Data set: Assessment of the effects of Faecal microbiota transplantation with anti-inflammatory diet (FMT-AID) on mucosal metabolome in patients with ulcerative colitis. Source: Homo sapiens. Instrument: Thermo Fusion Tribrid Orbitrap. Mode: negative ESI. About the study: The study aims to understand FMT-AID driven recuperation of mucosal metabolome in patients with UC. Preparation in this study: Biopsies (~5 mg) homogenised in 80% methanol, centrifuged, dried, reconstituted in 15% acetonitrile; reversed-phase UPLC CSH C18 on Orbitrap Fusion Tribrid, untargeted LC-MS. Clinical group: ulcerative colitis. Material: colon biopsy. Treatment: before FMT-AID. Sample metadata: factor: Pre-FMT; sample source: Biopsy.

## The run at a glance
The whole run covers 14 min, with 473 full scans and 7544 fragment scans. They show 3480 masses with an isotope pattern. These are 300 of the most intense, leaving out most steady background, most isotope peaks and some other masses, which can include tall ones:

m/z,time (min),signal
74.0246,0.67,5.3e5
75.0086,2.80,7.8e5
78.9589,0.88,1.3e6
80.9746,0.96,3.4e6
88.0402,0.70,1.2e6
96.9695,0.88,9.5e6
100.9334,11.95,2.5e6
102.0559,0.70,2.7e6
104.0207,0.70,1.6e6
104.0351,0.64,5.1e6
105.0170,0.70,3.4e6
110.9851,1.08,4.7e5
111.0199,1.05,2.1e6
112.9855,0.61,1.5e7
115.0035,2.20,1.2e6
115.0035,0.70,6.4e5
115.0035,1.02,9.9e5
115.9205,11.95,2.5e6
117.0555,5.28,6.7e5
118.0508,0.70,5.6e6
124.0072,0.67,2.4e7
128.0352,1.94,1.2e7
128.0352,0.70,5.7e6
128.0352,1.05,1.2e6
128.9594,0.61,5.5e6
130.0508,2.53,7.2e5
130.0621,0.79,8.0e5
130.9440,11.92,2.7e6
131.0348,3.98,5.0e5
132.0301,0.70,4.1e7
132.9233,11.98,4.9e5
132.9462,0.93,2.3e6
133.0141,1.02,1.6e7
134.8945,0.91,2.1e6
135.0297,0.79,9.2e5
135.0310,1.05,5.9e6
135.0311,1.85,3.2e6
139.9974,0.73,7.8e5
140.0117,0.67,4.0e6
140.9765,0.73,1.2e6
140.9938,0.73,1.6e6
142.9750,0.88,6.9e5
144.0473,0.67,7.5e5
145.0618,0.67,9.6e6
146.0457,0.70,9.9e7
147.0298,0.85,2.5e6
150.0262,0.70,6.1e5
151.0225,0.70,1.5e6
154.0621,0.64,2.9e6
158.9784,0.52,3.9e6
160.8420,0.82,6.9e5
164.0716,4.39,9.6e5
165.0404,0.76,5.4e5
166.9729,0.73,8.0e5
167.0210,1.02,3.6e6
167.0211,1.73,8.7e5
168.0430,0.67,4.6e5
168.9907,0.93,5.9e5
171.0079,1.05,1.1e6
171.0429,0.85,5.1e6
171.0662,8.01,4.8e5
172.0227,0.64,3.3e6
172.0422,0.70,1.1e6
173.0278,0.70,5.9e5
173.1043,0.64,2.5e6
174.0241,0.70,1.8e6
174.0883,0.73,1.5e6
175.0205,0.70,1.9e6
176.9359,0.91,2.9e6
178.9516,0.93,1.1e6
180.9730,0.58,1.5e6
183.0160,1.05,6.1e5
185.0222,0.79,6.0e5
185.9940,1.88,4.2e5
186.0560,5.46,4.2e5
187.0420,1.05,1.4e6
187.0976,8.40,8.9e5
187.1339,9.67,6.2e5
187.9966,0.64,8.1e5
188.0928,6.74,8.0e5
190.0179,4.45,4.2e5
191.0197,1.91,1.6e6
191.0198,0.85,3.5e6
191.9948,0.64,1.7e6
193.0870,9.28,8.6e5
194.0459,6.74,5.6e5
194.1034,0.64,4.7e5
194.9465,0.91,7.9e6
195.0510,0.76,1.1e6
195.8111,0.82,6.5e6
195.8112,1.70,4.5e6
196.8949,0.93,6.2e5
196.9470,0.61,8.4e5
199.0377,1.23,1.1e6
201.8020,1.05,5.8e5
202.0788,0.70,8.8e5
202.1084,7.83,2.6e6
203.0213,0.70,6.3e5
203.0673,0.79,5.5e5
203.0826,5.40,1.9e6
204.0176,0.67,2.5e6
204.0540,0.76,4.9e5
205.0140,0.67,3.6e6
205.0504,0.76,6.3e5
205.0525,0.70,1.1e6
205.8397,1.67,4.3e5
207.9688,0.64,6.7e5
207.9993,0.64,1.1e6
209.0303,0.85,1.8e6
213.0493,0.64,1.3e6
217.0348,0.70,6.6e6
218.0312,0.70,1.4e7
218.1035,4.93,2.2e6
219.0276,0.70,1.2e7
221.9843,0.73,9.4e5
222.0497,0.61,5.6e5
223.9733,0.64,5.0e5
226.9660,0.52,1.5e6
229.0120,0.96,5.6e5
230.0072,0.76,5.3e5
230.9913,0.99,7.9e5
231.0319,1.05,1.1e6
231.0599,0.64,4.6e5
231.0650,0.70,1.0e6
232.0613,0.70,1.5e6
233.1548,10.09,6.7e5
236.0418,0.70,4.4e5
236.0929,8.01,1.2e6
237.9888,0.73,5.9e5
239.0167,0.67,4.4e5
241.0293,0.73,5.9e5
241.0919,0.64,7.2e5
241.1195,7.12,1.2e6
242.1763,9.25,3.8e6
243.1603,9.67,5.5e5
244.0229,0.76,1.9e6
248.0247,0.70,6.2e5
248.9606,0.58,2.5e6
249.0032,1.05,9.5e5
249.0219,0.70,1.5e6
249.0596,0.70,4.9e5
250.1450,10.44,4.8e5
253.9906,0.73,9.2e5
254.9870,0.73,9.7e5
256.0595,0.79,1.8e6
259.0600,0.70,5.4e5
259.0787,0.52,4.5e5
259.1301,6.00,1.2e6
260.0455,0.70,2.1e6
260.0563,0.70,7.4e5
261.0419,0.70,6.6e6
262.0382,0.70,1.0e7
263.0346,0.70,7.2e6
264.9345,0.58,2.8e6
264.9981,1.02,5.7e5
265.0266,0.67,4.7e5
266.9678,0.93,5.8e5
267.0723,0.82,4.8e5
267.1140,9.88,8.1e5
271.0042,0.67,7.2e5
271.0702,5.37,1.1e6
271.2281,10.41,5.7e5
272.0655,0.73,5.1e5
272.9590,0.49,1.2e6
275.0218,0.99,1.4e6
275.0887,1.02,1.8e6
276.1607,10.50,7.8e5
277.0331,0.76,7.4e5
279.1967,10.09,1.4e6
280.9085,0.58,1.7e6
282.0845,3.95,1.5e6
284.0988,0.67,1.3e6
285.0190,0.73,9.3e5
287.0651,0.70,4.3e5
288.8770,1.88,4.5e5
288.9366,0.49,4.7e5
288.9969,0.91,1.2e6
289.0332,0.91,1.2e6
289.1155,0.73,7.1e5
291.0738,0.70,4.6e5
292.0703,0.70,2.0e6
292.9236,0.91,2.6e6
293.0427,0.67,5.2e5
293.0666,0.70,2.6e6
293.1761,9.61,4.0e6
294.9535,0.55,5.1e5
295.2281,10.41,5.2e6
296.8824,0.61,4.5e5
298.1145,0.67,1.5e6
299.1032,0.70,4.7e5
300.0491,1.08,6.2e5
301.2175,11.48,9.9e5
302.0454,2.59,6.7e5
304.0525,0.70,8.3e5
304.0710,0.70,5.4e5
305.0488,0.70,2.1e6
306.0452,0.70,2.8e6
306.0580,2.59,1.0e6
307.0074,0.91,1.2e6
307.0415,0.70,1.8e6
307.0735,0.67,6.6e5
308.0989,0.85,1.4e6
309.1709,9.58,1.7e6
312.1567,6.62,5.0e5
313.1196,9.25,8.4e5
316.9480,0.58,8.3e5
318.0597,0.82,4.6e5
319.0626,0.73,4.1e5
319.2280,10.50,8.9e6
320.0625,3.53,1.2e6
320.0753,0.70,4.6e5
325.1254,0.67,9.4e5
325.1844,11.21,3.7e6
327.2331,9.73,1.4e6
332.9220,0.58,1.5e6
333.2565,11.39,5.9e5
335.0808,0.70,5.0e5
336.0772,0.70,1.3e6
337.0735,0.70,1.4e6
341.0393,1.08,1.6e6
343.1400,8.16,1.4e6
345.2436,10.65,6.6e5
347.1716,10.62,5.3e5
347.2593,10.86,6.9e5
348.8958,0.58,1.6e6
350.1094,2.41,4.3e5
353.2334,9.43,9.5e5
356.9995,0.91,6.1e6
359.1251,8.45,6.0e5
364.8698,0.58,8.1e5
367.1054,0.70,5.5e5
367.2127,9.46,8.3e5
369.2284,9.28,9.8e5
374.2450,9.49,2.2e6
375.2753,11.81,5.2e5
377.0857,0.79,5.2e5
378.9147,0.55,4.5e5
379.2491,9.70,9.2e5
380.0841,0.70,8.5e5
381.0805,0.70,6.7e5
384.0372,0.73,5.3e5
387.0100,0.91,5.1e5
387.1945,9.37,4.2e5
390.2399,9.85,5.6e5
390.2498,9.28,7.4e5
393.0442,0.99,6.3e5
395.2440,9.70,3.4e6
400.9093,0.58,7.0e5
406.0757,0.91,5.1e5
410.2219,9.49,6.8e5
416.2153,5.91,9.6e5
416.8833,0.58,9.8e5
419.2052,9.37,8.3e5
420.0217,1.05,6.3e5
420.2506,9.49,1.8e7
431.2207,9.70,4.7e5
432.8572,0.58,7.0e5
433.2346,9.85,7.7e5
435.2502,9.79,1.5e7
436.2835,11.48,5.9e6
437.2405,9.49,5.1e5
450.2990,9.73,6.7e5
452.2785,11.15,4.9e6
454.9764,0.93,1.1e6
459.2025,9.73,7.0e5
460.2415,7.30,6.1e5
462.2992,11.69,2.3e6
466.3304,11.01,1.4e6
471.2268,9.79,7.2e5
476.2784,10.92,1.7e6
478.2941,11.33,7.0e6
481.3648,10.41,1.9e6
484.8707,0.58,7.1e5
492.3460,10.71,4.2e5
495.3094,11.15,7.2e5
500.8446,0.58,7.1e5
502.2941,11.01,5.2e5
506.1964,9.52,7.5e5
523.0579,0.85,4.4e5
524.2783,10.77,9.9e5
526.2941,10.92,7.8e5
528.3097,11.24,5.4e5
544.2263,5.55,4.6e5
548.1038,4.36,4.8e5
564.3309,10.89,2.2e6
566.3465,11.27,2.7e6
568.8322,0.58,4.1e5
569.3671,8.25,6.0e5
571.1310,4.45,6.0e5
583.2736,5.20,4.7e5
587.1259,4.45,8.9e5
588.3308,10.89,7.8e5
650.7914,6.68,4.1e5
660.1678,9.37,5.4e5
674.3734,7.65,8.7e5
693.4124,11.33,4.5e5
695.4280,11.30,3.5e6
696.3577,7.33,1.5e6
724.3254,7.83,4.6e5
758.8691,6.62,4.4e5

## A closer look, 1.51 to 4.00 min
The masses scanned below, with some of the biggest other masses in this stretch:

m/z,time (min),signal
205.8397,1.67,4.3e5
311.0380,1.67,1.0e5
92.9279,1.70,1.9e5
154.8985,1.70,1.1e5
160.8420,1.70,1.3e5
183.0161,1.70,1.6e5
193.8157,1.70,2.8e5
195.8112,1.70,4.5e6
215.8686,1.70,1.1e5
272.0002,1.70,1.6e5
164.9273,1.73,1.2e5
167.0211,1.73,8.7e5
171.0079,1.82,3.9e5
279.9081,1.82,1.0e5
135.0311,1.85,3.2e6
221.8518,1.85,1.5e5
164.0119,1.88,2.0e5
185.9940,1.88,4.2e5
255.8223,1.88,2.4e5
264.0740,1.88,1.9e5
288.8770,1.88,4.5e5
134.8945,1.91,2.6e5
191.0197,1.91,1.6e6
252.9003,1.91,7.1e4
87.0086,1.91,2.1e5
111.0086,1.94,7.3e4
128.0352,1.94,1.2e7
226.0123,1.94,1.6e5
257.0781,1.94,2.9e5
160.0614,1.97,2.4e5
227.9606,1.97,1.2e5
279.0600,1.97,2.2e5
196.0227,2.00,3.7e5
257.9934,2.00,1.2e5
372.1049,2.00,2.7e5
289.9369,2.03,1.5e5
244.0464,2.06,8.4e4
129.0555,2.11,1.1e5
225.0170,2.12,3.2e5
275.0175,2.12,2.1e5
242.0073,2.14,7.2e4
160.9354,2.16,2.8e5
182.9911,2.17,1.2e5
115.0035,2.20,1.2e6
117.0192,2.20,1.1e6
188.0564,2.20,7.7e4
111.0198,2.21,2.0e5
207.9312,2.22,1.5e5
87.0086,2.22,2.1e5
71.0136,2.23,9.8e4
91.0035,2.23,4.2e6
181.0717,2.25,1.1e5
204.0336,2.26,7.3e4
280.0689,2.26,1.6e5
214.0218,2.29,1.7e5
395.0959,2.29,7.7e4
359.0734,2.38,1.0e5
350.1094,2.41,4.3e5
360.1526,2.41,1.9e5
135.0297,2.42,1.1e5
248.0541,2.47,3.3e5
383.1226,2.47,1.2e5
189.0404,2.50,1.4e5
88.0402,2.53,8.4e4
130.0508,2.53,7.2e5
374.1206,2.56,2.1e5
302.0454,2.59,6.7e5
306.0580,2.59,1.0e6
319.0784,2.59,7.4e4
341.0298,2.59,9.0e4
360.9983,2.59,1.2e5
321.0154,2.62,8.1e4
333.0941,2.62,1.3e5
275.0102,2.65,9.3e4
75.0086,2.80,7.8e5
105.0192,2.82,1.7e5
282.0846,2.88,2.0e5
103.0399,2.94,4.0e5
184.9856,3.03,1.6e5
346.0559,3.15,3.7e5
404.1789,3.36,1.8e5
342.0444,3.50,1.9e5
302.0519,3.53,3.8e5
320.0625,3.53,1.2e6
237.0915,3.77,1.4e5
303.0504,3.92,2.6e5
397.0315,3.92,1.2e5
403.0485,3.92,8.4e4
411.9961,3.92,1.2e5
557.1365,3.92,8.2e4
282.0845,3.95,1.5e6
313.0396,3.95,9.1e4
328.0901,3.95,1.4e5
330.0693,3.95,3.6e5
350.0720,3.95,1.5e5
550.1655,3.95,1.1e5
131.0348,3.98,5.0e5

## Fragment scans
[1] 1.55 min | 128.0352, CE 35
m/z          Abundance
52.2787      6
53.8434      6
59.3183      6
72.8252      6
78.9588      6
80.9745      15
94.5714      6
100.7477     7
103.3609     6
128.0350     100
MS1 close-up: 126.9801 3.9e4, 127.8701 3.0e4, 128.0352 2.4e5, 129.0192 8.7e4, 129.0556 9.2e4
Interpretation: Best ion formula, uncertain: C5H6NO3-. This scan alone may not settle the call.

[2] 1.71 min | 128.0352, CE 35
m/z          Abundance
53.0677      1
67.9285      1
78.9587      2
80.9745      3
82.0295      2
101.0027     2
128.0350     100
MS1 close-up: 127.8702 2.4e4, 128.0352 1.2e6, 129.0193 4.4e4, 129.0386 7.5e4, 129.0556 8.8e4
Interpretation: Best ion formula, uncertain: C5H6NO3-.

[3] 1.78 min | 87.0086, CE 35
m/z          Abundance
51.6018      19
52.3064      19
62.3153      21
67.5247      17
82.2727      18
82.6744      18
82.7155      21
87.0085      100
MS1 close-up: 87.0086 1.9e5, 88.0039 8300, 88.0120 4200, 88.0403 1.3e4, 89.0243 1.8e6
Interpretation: Best ion formula, uncertain: C3H3O3-. This ion alone may not settle the call. Some main peaks are unassigned, so the spectrum may be mixed.

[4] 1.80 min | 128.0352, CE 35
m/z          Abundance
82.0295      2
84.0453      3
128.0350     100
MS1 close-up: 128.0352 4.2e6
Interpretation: Ion formula C5H6NO3-; adduct and structure open. Estimated probability 1.00.
Fragment ions:
  m/z 128.0350 C5H6NO3- precursor
  m/z 84.0453 C4H6NO-
  m/z 82.0295 C4H4NO-

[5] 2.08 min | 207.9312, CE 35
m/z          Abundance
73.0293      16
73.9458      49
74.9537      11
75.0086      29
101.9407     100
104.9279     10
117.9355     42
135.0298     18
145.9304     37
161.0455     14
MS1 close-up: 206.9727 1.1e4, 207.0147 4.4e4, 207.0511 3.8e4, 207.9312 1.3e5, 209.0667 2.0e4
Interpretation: Likely inorganic or metal-containing ion. Estimated probability 0.80.

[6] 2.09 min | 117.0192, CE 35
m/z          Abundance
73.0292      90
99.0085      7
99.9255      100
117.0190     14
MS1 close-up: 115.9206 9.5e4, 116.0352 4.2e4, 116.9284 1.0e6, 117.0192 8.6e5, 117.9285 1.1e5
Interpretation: Likely Succinic acid, O=C(O)CCC(=O)O (C4H6O4, [M-H]-). The spectrum may be mixed.

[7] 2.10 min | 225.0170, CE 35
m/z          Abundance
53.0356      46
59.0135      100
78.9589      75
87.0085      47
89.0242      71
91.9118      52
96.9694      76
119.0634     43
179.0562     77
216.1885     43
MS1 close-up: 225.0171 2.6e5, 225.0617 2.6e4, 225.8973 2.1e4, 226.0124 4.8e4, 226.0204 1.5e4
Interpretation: Best ion formula, uncertain: C6H10O7P-. Some main peaks are unassigned, so the spectrum may be mixed.

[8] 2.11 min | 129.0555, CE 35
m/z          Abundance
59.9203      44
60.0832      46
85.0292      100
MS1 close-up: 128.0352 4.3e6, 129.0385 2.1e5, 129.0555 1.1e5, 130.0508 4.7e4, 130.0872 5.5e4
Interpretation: Best ion formula, uncertain: C6H9O3-. Estimated probability 0.51. The spectrum may be mixed.
Fragment ions:
  m/z 85.0292 C4H5O2-
Ranked candidates for C6H10O3 [M-H]-:
  2-Oxohexanoic acid, CCCCC(=O)C(=O)O, p=0.26
  not listed, p=0.74

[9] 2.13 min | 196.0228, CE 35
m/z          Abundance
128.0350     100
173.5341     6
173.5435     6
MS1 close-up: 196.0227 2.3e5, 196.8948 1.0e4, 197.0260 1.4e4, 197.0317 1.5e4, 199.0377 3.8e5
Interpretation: This mass peaks at the same time as that of scan 1, and together they fit one molecule, C5H7NO3, as [M-H]- there and [M-H+HCOONa]- here. That would make the ion C6H7NNaO5-.
Fragment ions:
  m/z 128.0350 C5H6NO3-

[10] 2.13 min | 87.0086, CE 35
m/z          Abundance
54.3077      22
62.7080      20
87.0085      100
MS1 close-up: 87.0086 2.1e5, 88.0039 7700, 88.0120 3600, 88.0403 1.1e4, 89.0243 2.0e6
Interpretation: Best ion formula, uncertain: C3H3O3-. This scan alone may not settle the call.

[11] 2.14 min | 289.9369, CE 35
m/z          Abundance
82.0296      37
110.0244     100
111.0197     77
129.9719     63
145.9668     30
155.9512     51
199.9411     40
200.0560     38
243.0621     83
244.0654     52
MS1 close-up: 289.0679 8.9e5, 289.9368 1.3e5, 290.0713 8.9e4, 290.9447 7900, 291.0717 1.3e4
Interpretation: Likely inorganic or metal-containing ion. This scan alone may not settle the call. Estimated probability 0.78.

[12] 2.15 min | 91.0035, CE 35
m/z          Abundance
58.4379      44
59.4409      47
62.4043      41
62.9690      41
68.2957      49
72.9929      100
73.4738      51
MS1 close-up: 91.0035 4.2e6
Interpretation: Best ion formula, uncertain: C2H3O4-. This scan alone may not settle the call. Some main peaks are unassigned, so the spectrum may be mixed.

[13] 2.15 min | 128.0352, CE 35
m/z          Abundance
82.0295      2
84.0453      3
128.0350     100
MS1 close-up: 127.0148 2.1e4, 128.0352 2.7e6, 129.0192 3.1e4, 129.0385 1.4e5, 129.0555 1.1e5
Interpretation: Ion formula C5H6NO3-; adduct and structure open. Estimated probability 1.00.
Fragment ions:
  m/z 128.0350 C5H6NO3- precursor
  m/z 84.0453 C4H6NO-
  m/z 82.0295 C4H4NO-

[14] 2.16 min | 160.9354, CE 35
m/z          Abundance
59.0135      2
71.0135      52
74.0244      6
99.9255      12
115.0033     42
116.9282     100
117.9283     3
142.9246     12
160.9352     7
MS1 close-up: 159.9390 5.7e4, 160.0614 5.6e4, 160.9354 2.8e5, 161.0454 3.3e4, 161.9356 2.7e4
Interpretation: Likely iron adduct ion: FeCH3N3OS-. Estimated probability 0.95.

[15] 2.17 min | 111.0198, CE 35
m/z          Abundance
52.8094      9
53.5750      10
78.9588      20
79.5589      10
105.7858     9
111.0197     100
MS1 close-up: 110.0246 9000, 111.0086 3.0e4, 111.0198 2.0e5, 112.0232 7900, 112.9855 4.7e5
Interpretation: Best ion formula, uncertain: C4H3N2O2-. This scan alone may not settle the call.

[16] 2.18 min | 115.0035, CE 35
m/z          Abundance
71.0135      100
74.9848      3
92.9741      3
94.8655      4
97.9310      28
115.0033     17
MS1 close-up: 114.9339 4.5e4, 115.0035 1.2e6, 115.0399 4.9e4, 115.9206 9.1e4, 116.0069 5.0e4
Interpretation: Best ion formula, uncertain: C4H3O4-. Possibly formed in the source. Estimated probability 0.73.
Fragment ions:
  m/z 115.0033 C4H3O4- precursor
  m/z 71.0135 C3H3O2-

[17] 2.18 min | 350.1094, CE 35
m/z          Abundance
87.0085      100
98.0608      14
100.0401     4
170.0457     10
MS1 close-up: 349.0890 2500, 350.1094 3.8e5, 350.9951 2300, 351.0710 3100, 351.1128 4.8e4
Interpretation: C13H20NO10-; most likely C13H21NO10 as [M-H]-. No structure assigned. Estimated probability 0.97. Likely class: Organooxygen compounds.
Fragment ions:
  m/z 170.0457 C7H8NO4-
  m/z 98.0608 C5H8NO-
  m/z 87.0085 C3H3O3-
Ranked candidates for C13H21NO10 [M-H]-:
  N-Acetyl-9-O-acetylneuraminic acid, CC(=O)NC1C(O)CC(O)(C(=O)O)OC1C(O)C(O)COC(C)=O, p=0.47
  7-O-Acetyl-N-acetylneuraminic acid, CC(=O)NC1C(O)CC(O)(C(=O)O)OC1C(OC(C)=O)C(O)CO, p=0.10
  CC(=O)NC(C(O)CC(=O)C(=O)O)C(O)C(O)C(O)COC(C)=O, p=0.05
  CC(=O)NC1C(O)CC(O)(C(=O)O)OC1C(O)C(CO)OC(C)=O, p=0.04
  CC(=O)NC1C(OC(C)=O)CC(O)(C(=O)O)OC1C(O)C(O)CO, p=0.03
  not listed, p=0.31

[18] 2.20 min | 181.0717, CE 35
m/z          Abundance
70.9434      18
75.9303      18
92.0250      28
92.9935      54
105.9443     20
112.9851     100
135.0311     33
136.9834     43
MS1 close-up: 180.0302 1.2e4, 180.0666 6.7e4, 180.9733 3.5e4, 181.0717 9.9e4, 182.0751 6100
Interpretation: Best ion formula, uncertain: C6H13O6-. This scan alone may not settle the call. Some main peaks are unassigned, so the spectrum may be mixed.

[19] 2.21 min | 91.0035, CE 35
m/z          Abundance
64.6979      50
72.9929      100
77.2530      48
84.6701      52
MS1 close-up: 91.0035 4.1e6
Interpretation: Best ion formula, uncertain: C2H3O4-. This scan alone may not settle the call. Some main peaks are unassigned, so the spectrum may be mixed.

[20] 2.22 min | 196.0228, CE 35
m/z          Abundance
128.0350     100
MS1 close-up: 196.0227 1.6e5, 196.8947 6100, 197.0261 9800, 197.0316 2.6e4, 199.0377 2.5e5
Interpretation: This mass peaks at the same time as that of scan 1, and together they fit one molecule, C5H7NO3, as [M-H]- there and [M-H+HCOONa]- here. That would make the ion C6H7NNaO5-.
Fragment ions:
  m/z 128.0350 C5H6NO3-

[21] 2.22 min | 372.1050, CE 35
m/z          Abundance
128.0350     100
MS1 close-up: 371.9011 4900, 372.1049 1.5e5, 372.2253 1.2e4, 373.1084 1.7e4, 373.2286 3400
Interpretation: Best formula C14H19N3O9 as [M-H]-; not identified further.
Fragment ions:
  m/z 128.0350 C5H6NO3-

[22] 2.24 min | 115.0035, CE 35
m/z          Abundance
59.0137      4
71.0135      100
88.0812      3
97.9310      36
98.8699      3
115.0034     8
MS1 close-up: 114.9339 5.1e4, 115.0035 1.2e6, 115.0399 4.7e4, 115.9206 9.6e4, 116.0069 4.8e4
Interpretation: Ion formula C4H3O4-; adduct and structure open. Possibly formed in the source. Estimated probability 1.00.
Fragment ions:
  m/z 115.0034 C4H3O4- precursor
  m/z 71.0135 C3H3O2-
  m/z 59.0137 C2H3O2-

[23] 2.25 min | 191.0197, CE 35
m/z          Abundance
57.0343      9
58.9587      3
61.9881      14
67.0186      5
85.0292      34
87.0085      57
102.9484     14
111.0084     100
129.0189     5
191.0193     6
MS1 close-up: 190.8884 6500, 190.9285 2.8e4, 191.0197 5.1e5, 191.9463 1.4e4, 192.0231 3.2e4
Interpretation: Putatively Citric acid (C6H8O7, [M-H]-): O=C(O)CC(O)(CC(=O)O)C(=O)O.
Fragment ions:
  m/z 191.0193 C6H7O7- precursor
  m/z 129.0189 C5H5O4-
  m/z 111.0084 C5H3O3-
  m/z 87.0085 C3H3O3-
  m/z 85.0292 C4H5O2-
  m/z 67.0186 C4H3O-
  m/z 57.0343 C3H5O-

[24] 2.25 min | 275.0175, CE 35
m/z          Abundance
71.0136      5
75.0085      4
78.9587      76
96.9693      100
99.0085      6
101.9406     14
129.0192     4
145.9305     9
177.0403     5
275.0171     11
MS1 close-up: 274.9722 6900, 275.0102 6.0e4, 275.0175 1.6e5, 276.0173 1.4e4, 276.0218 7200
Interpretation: 6-phosphogluconic acid, C6H13O10P, [M-H]-, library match (level 2). SMILES C(O)(C(O)COP(=O)(O)O)C(O)C(O)C(=O)O.
Fragment ions:
  m/z 275.0171 C6H12O10P- precursor
  m/z 177.0403 C6H9O6-
  m/z 129.0192 C5H5O4-
  m/z 99.0085 C4H3O3-
  m/z 96.9693 H2O4P- dihydrogen phosphate
  m/z 78.9587 O3P- metaphosphate
  m/z 75.0085 C2H3O3-
  m/z 71.0136 C3H3O2-

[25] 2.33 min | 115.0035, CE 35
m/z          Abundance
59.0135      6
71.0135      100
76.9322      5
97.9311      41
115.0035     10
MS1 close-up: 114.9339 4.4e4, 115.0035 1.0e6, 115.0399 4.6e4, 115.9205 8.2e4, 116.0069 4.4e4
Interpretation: Ion formula C4H3O4-; adduct and structure open. Possibly formed in the source. Estimated probability 1.00.
Fragment ions:
  m/z 115.0035 C4H3O4- precursor
  m/z 71.0135 C3H3O2-
  m/z 59.0135 C2H3O2-

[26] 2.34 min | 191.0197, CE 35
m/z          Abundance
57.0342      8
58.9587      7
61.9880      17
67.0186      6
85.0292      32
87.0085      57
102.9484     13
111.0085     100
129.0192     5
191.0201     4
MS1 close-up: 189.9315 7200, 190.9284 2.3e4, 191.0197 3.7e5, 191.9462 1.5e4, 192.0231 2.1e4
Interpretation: Putatively Citric acid (C6H8O7, [M-H]-): O=C(O)CC(O)(CC(=O)O)C(=O)O.
Fragment ions:
  m/z 191.0201 C6H7O7- precursor
  m/z 129.0192 C5H5O4-
  m/z 111.0085 C5H3O3-
  m/z 87.0085 C3H3O3-
  m/z 85.0292 C4H5O2-
  m/z 67.0186 C4H3O-
  m/z 57.0342 C3H5O-

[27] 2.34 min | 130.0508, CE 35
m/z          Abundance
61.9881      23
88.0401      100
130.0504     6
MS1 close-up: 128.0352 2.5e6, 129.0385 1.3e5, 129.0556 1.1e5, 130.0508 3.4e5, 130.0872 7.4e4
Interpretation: Ion formula C5H8NO3-; adduct and structure open. Estimated probability 0.92.
Fragment ions:
  m/z 130.0504 C5H8NO3- precursor
  m/z 88.0401 C3H6NO2-

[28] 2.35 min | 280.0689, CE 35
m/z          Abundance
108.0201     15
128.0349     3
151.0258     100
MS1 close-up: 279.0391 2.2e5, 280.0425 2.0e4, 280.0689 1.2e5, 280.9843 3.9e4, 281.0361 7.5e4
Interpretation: C10H10N5O5-; most likely C10H11N5O5 as [M-H]-. No structure assigned. Estimated probability 0.99. Likely class: Carboxylic acids and derivatives.
Fragment ions:
  m/z 151.0258 C5H3N4O2-
  m/z 108.0201 C4H2N3O-

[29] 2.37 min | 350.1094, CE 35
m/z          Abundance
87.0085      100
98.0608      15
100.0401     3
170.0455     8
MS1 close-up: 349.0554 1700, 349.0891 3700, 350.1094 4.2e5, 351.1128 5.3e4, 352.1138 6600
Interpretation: C13H20NO10-; most likely C13H21NO10 as [M-H]-. No structure assigned. Estimated probability 0.97.
Fragment ions:
  m/z 170.0455 C7H8NO4-
  m/z 98.0608 C5H8NO-
  m/z 87.0085 C3H3O3-
Ranked candidates for C13H21NO10 [M-H]-:
  N-Acetyl-9-O-acetylneuraminic acid, CC(=O)NC1C(O)CC(O)(C(=O)O)OC1C(O)C(O)COC(C)=O, p=0.47
  7-O-Acetyl-N-acetylneuraminic acid, CC(=O)NC1C(O)CC(O)(C(=O)O)OC1C(OC(C)=O)C(O)CO, p=0.10
  CC(=O)NC(C(O)CC(=O)C(=O)O)C(O)C(O)C(O)COC(C)=O, p=0.05
  CC(=O)NC1C(O)CC(O)(C(=O)O)OC1C(O)C(CO)OC(C)=O, p=0.04
  CC(=O)NC1C(OC(C)=O)CC(O)(C(=O)O)OC1C(O)C(O)CO, p=0.03
  not listed, p=0.31

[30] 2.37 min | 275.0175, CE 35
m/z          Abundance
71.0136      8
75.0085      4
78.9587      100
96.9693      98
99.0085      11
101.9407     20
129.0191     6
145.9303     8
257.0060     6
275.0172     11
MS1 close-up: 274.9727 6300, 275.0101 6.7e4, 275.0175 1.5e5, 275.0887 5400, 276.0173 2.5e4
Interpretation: Neutral formula C6H13O10P ([M-H]-); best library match 6-phosphogluconic acid, SMILES OC(=O)C(O)C(O)C(O)C(O)COP(=O)(O)O.
Fragment ions:
  m/z 275.0172 C6H12O10P- precursor
  m/z 257.0060 C6H10O9P-
  m/z 129.0191 C5H5O4-
  m/z 99.0085 C4H3O3-
  m/z 96.9693 H2O4P- dihydrogen phosphate
  m/z 78.9587 O3P- metaphosphate
  m/z 75.0085 C2H3O3-
  m/z 71.0136 C3H3O2-

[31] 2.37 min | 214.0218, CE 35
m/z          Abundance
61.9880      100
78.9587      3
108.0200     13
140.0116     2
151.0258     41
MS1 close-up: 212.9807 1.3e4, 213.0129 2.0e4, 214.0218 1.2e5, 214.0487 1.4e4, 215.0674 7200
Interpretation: Best ion formula, uncertain: C5H4N5O5-. Estimated probability 0.78.
Fragment ions:
  m/z 108.0200 C4H2N3O-

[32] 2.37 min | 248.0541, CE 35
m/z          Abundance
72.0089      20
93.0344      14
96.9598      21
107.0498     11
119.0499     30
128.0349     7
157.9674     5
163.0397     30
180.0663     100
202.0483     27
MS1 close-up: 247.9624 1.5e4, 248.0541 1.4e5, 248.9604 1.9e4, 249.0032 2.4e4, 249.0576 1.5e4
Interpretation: Ion formula C10H11NNaO5-; adduct and structure open. This ion alone may not settle the call. Estimated probability 0.98.
Fragment ions:
  m/z 202.0483 C9H9NNaO3-
  m/z 180.0663 C9H10NO3-
  m/z 163.0397 C9H7O3-
  m/z 128.0349 C5H6NO3-
  m/z 119.0499 C8H7O-
  m/z 107.0498 C7H7O-
  m/z 93.0344 C6H5O-
  m/z 72.0089 C2H2NO2-

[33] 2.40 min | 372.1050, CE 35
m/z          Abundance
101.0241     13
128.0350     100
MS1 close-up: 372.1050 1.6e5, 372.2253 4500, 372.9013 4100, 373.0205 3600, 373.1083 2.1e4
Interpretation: Ion C14H18N3O9-; neutral C14H19N3O9, RDBE 7; structure open.
Fragment ions:
  m/z 128.0350 C5H6NO3-
  m/z 101.0241 C4H5O3-

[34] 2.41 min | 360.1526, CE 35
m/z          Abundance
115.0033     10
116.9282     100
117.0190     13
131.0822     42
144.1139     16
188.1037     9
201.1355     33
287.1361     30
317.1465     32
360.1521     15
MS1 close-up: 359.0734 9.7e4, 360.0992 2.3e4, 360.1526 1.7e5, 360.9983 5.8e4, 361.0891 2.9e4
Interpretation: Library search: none. No formula scored well. Neutral losses: HNCO to 317.1465.

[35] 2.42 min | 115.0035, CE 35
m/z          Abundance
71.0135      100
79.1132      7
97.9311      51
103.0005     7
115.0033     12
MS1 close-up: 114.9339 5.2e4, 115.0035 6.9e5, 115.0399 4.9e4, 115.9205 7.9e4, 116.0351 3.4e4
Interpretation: Ion formula C4H3O4-; adduct and structure open. Possibly formed in the source. Estimated probability 0.92.
Fragment ions:
  m/z 115.0033 C4H3O4- precursor
  m/z 71.0135 C3H3O2-

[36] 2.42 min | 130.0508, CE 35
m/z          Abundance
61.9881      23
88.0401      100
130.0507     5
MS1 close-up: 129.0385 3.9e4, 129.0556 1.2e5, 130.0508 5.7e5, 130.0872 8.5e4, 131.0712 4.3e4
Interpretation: Ion formula C5H8NO3-; adduct and structure open. Estimated probability 0.99. Likely class: Carboxylic acids and derivatives.
Fragment ions:
  m/z 130.0507 C5H8NO3- precursor
  m/z 88.0401 C3H6NO2-

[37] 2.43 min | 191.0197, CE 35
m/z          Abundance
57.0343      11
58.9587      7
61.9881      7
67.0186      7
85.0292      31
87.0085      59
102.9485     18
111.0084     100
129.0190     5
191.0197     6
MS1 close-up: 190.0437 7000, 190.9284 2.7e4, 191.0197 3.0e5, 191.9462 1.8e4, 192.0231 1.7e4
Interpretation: [M-H]-, C6H8O7, O=C(O)CC(O)(CC(=O)O)C(=O)O, Citric acid [level 2].
Fragment ions:
  m/z 191.0197 C6H7O7- precursor
  m/z 129.0190 C5H5O4-
  m/z 111.0084 C5H3O3-
  m/z 87.0085 C3H3O3-
  m/z 85.0292 C4H5O2-
  m/z 67.0186 C4H3O-
  m/z 57.0343 C3H5O-

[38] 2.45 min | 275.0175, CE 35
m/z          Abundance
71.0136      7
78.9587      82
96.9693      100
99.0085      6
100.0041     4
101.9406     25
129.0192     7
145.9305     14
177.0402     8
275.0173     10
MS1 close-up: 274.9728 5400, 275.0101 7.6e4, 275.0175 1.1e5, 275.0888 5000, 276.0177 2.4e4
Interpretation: Level 3: C6H13O10P | [M-H]- | 6-phosphogluconic acid or isomer | O=C(O)C(O)C(O)C(O)C(O)COP(=O)(O)O.
Fragment ions:
  m/z 275.0173 C6H12O10P- precursor
  m/z 177.0402 C6H9O6-
  m/z 129.0192 C5H5O4-
  m/z 99.0085 C4H3O3-
  m/z 96.9693 H2O4P-
  m/z 78.9587 O3P-
  m/z 71.0136 C3H3O2-

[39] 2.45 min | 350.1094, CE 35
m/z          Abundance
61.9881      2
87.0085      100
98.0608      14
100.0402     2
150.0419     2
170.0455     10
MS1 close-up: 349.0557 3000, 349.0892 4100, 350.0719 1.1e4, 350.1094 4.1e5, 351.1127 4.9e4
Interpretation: C13H20NO10-; most likely C13H21NO10 as [M-H]-. No structure assigned. Estimated probability 0.97.
Fragment ions:
  m/z 170.0455 C7H8NO4-
  m/z 98.0608 C5H8NO-
  m/z 87.0085 C3H3O3-
Ranked candidates for C13H21NO10 [M-H]-:
  N-Acetyl-9-O-acetylneuraminic acid, CC(=O)NC1C(O)CC(O)(C(=O)O)OC1C(O)C(O)COC(C)=O, p=0.47
  7-O-Acetyl-N-acetylneuraminic acid, CC(=O)NC1C(O)CC(O)(C(=O)O)OC1C(OC(C)=O)C(O)CO, p=0.10
  CC(=O)NC(C(O)CC(=O)C(=O)O)C(O)C(O)C(O)COC(C)=O, p=0.05
  CC(=O)NC1C(O)CC(O)(C(=O)O)OC1C(O)C(CO)OC(C)=O, p=0.04
  CC(=O)NC1C(OC(C)=O)CC(O)(C(=O)O)OC1C(O)C(O)CO, p=0.03
  not listed, p=0.31

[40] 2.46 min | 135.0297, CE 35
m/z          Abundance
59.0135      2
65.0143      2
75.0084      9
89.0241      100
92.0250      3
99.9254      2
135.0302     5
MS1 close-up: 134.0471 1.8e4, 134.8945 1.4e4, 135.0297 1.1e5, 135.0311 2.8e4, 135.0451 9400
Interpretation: Ion formula C4H7O5-; adduct and structure open. Estimated probability 1.00.
Fragment ions:
  m/z 135.0302 C4H7O5- precursor
  m/z 89.0241 C3H5O3-
  m/z 75.0084 C2H3O3-

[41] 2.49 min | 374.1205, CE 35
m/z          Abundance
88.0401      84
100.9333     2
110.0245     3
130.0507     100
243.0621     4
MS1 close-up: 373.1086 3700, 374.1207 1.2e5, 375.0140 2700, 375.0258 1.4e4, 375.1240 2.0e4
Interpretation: Level 4: C14H21N3O9 | [M-H]-.
Fragment ions:
  m/z 130.0507 C5H8NO3-
  m/z 88.0401 C3H6NO2-

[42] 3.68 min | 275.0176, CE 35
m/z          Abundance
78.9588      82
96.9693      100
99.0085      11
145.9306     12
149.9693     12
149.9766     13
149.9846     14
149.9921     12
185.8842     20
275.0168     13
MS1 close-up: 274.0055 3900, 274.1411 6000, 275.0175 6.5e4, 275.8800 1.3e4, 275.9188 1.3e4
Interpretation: Ion formula C6H12O10P-; adduct and structure open. Estimated probability 0.98. Likely class: Organooxygen compounds. This scan alone may not settle the call.
Fragment ions:
  m/z 275.0168 C6H12O10P- precursor
  m/z 99.0085 C4H3O3-
  m/z 96.9693 H2O4P-
  m/z 78.9588 O3P-

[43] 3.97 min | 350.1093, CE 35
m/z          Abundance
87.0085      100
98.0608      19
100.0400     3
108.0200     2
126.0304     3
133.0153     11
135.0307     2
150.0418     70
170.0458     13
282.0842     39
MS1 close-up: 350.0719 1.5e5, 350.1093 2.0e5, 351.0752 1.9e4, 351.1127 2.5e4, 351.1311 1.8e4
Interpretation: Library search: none. No formula scored well. Neutral losses: C6H12O6 to 170.0458.

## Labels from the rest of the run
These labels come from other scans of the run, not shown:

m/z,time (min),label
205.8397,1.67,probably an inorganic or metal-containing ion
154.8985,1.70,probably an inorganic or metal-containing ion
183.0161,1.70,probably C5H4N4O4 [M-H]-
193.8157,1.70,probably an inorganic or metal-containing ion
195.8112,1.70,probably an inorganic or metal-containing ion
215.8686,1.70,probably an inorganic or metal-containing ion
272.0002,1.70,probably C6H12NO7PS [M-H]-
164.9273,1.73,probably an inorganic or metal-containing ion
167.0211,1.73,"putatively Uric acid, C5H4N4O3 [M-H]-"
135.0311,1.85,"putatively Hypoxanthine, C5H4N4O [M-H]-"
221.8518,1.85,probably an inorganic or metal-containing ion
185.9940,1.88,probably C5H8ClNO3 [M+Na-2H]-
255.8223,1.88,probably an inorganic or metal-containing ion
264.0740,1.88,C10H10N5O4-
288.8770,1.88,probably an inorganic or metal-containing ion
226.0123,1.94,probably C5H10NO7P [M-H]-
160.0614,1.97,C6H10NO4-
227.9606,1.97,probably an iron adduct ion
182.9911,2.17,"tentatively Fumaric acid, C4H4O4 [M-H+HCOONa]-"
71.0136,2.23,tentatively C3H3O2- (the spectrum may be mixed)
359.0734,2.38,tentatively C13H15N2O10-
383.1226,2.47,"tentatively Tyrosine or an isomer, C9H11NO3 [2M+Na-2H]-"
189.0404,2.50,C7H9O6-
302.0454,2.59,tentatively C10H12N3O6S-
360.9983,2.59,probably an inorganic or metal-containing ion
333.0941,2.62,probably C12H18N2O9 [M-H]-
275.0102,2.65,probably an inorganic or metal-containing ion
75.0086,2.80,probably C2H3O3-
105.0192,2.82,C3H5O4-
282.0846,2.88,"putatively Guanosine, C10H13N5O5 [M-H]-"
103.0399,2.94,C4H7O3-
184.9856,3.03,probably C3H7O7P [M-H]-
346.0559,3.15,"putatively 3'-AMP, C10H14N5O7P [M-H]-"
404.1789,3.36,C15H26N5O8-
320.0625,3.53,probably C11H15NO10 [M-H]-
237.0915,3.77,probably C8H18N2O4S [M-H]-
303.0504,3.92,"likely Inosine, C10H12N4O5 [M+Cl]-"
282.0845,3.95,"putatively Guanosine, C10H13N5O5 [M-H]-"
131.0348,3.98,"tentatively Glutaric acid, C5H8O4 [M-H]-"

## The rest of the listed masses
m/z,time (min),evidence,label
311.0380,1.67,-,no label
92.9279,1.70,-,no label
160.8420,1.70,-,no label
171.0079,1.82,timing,probably [M+Cl]- of the molecule that gives 135.0311 (putatively Hypoxanthine)
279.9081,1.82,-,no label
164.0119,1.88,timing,probably [M-H]- of the molecule that gives 185.9940 (C5H8ClNO3)
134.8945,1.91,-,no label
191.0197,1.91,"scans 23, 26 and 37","putatively Citric acid, C6H8O7 [M-H]-"
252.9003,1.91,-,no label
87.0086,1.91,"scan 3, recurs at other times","tentatively C3H3O3- (the spectrum may be mixed) (perhaps background, or a peak's tail)"
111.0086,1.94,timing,probably an in-source fragment of the molecule that gives 191.0197 (putatively Citric acid)
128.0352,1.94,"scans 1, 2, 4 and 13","tentatively C5H6NO3-, which with 196.0227, 257.0781 and 279.0600 fits [M-H]- of C5H7NO3"
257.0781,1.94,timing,probably [2M-H]- of the molecule that gives 128.0352 (tentatively C5H7NO3)
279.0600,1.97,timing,probably [2M+Na-2H]- of the molecule that gives 128.0352 (tentatively C5H7NO3)
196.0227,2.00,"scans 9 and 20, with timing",probably [M-H+HCOONa]- of the molecule that gives 128.0352 (tentatively C5H7NO3)
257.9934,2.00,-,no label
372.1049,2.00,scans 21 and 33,probably C14H19N3O9 [M-H]-
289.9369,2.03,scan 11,probably an inorganic or metal-containing ion
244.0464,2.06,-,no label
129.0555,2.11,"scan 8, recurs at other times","tentatively C6H9O3- (the spectrum may be mixed) (perhaps background, or a peak's tail)"
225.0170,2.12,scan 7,tentatively C6H10O7P- (the spectrum may be mixed)
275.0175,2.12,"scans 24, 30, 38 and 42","putatively 6-phosphogluconic acid, C6H13O10P [M-H]-"
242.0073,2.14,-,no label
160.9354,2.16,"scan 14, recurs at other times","probably an iron adduct ion (perhaps background, or a peak's tail)"
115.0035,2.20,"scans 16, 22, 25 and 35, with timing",probably [M-H]- of the molecule that gives 182.9911 (tentatively Fumaric acid)
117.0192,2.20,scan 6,"likely Succinic acid, C4H6O4 [M-H]- (the spectrum may be mixed)"
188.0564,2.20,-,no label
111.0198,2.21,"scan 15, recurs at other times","tentatively C4H3N2O2- (perhaps background, or a peak's tail)"
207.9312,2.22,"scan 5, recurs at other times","probably an inorganic or metal-containing ion (perhaps background, or a peak's tail)"
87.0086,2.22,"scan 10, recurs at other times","tentatively C3H3O3- (perhaps background, or a peak's tail)"
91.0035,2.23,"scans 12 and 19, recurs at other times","tentatively C2H3O4- (the spectrum may be mixed) (perhaps background, or a peak's tail)"
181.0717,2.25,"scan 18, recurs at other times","tentatively C6H13O6- (the spectrum may be mixed) (perhaps background, or a peak's tail)"
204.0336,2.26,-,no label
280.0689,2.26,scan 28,probably C10H11N5O5 [M-H]-
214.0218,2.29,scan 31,tentatively C5H4N5O5-
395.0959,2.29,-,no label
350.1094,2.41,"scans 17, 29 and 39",probably C13H21NO10 [M-H]-
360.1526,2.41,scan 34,no label
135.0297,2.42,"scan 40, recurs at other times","C4H7O5- (perhaps background, or a peak's tail)"
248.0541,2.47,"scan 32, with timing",probably [M-H+HCOONa]- of the molecule that gives 383.1226 (tentatively Tyrosine or an isomer)
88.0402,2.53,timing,probably an in-source fragment of the molecule that gives 374.1206 (C14H21N3O9)
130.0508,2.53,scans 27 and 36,C5H8NO3-
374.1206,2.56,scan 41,probably C14H21N3O9 [M-H]-
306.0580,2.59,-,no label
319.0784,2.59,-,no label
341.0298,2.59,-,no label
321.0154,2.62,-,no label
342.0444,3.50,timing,probably [M+Na-2H]- of the molecule that gives 320.0625 (C11H15NO10)
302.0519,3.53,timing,probably [M-H-H2O]- of the molecule that gives 320.0625 (C11H15NO10)
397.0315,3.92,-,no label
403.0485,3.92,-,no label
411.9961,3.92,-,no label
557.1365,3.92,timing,probably [2M+Na-2H]- of the molecule that gives 303.0504 (likely Inosine)
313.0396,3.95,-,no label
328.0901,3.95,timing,probably [M+HCOO]- of the molecule that gives 282.0845 (putatively Guanosine)
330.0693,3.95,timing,probably [M+NO3]- of the molecule that gives 303.0504 (likely Inosine)
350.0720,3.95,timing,probably [M-H+HCOONa]- of the molecule that gives 282.0845 (putatively Guanosine)
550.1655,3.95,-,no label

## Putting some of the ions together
- At 1.85 min, 2 masses probably come from one molecule, putatively Hypoxanthine (C5H4N4O): 135.0311 [M-H]- and 171.0079 [M+Cl]-.
- At 1.88 min, 2 masses probably come from one molecule, C5H8ClNO3: 185.9940 [M+Na-2H]- and 164.0119 [M-H]-.
- At 1.91 min, 2 masses probably come from one molecule, putatively Citric acid (C6H8O7): 191.0197 [M-H]- and 111.0086 fragment.
- At 1.94 min, 4 masses probably come from one molecule, C5H7NO3: 128.0352 [M-H]-, 196.0227 [M-H+HCOONa]-, 257.0781 [2M-H]- and 279.0600 [2M+Na-2H]-.
- At 2.17 min, 2 masses probably come from one molecule, tentatively Fumaric acid (C4H4O4): 182.9911 [M-H+HCOONa]- and 115.0035 [M-H]-.
- At 2.47 min, 2 masses probably come from one molecule, tentatively Tyrosine or an isomer (C9H11NO3): 383.1226 [2M+Na-2H]- and 248.0541 [M-H+HCOONa]-.
- At 2.56 min, 2 masses probably come from one molecule, C14H21N3O9: 374.1206 [M-H]- and 88.0402 fragment.
- At 3.53 min, 3 masses probably come from one molecule, C11H15NO10: 320.0625 [M-H]-, 342.0444 [M+Na-2H]- and 302.0519 [M-H-H2O]-.
- At 3.92 min, 3 masses probably come from one molecule, likely Inosine (C10H12N4O5): 303.0504 [M+Cl]-, 330.0693 [M+NO3]- and 557.1365 [2M+Na-2H]-.
- At 3.95 min, 3 masses probably come from one molecule, putatively Guanosine (C10H13N5O5): 282.0845 [M-H]-, 328.0901 [M+HCOO]- and 350.0720 [M-H+HCOONa]-.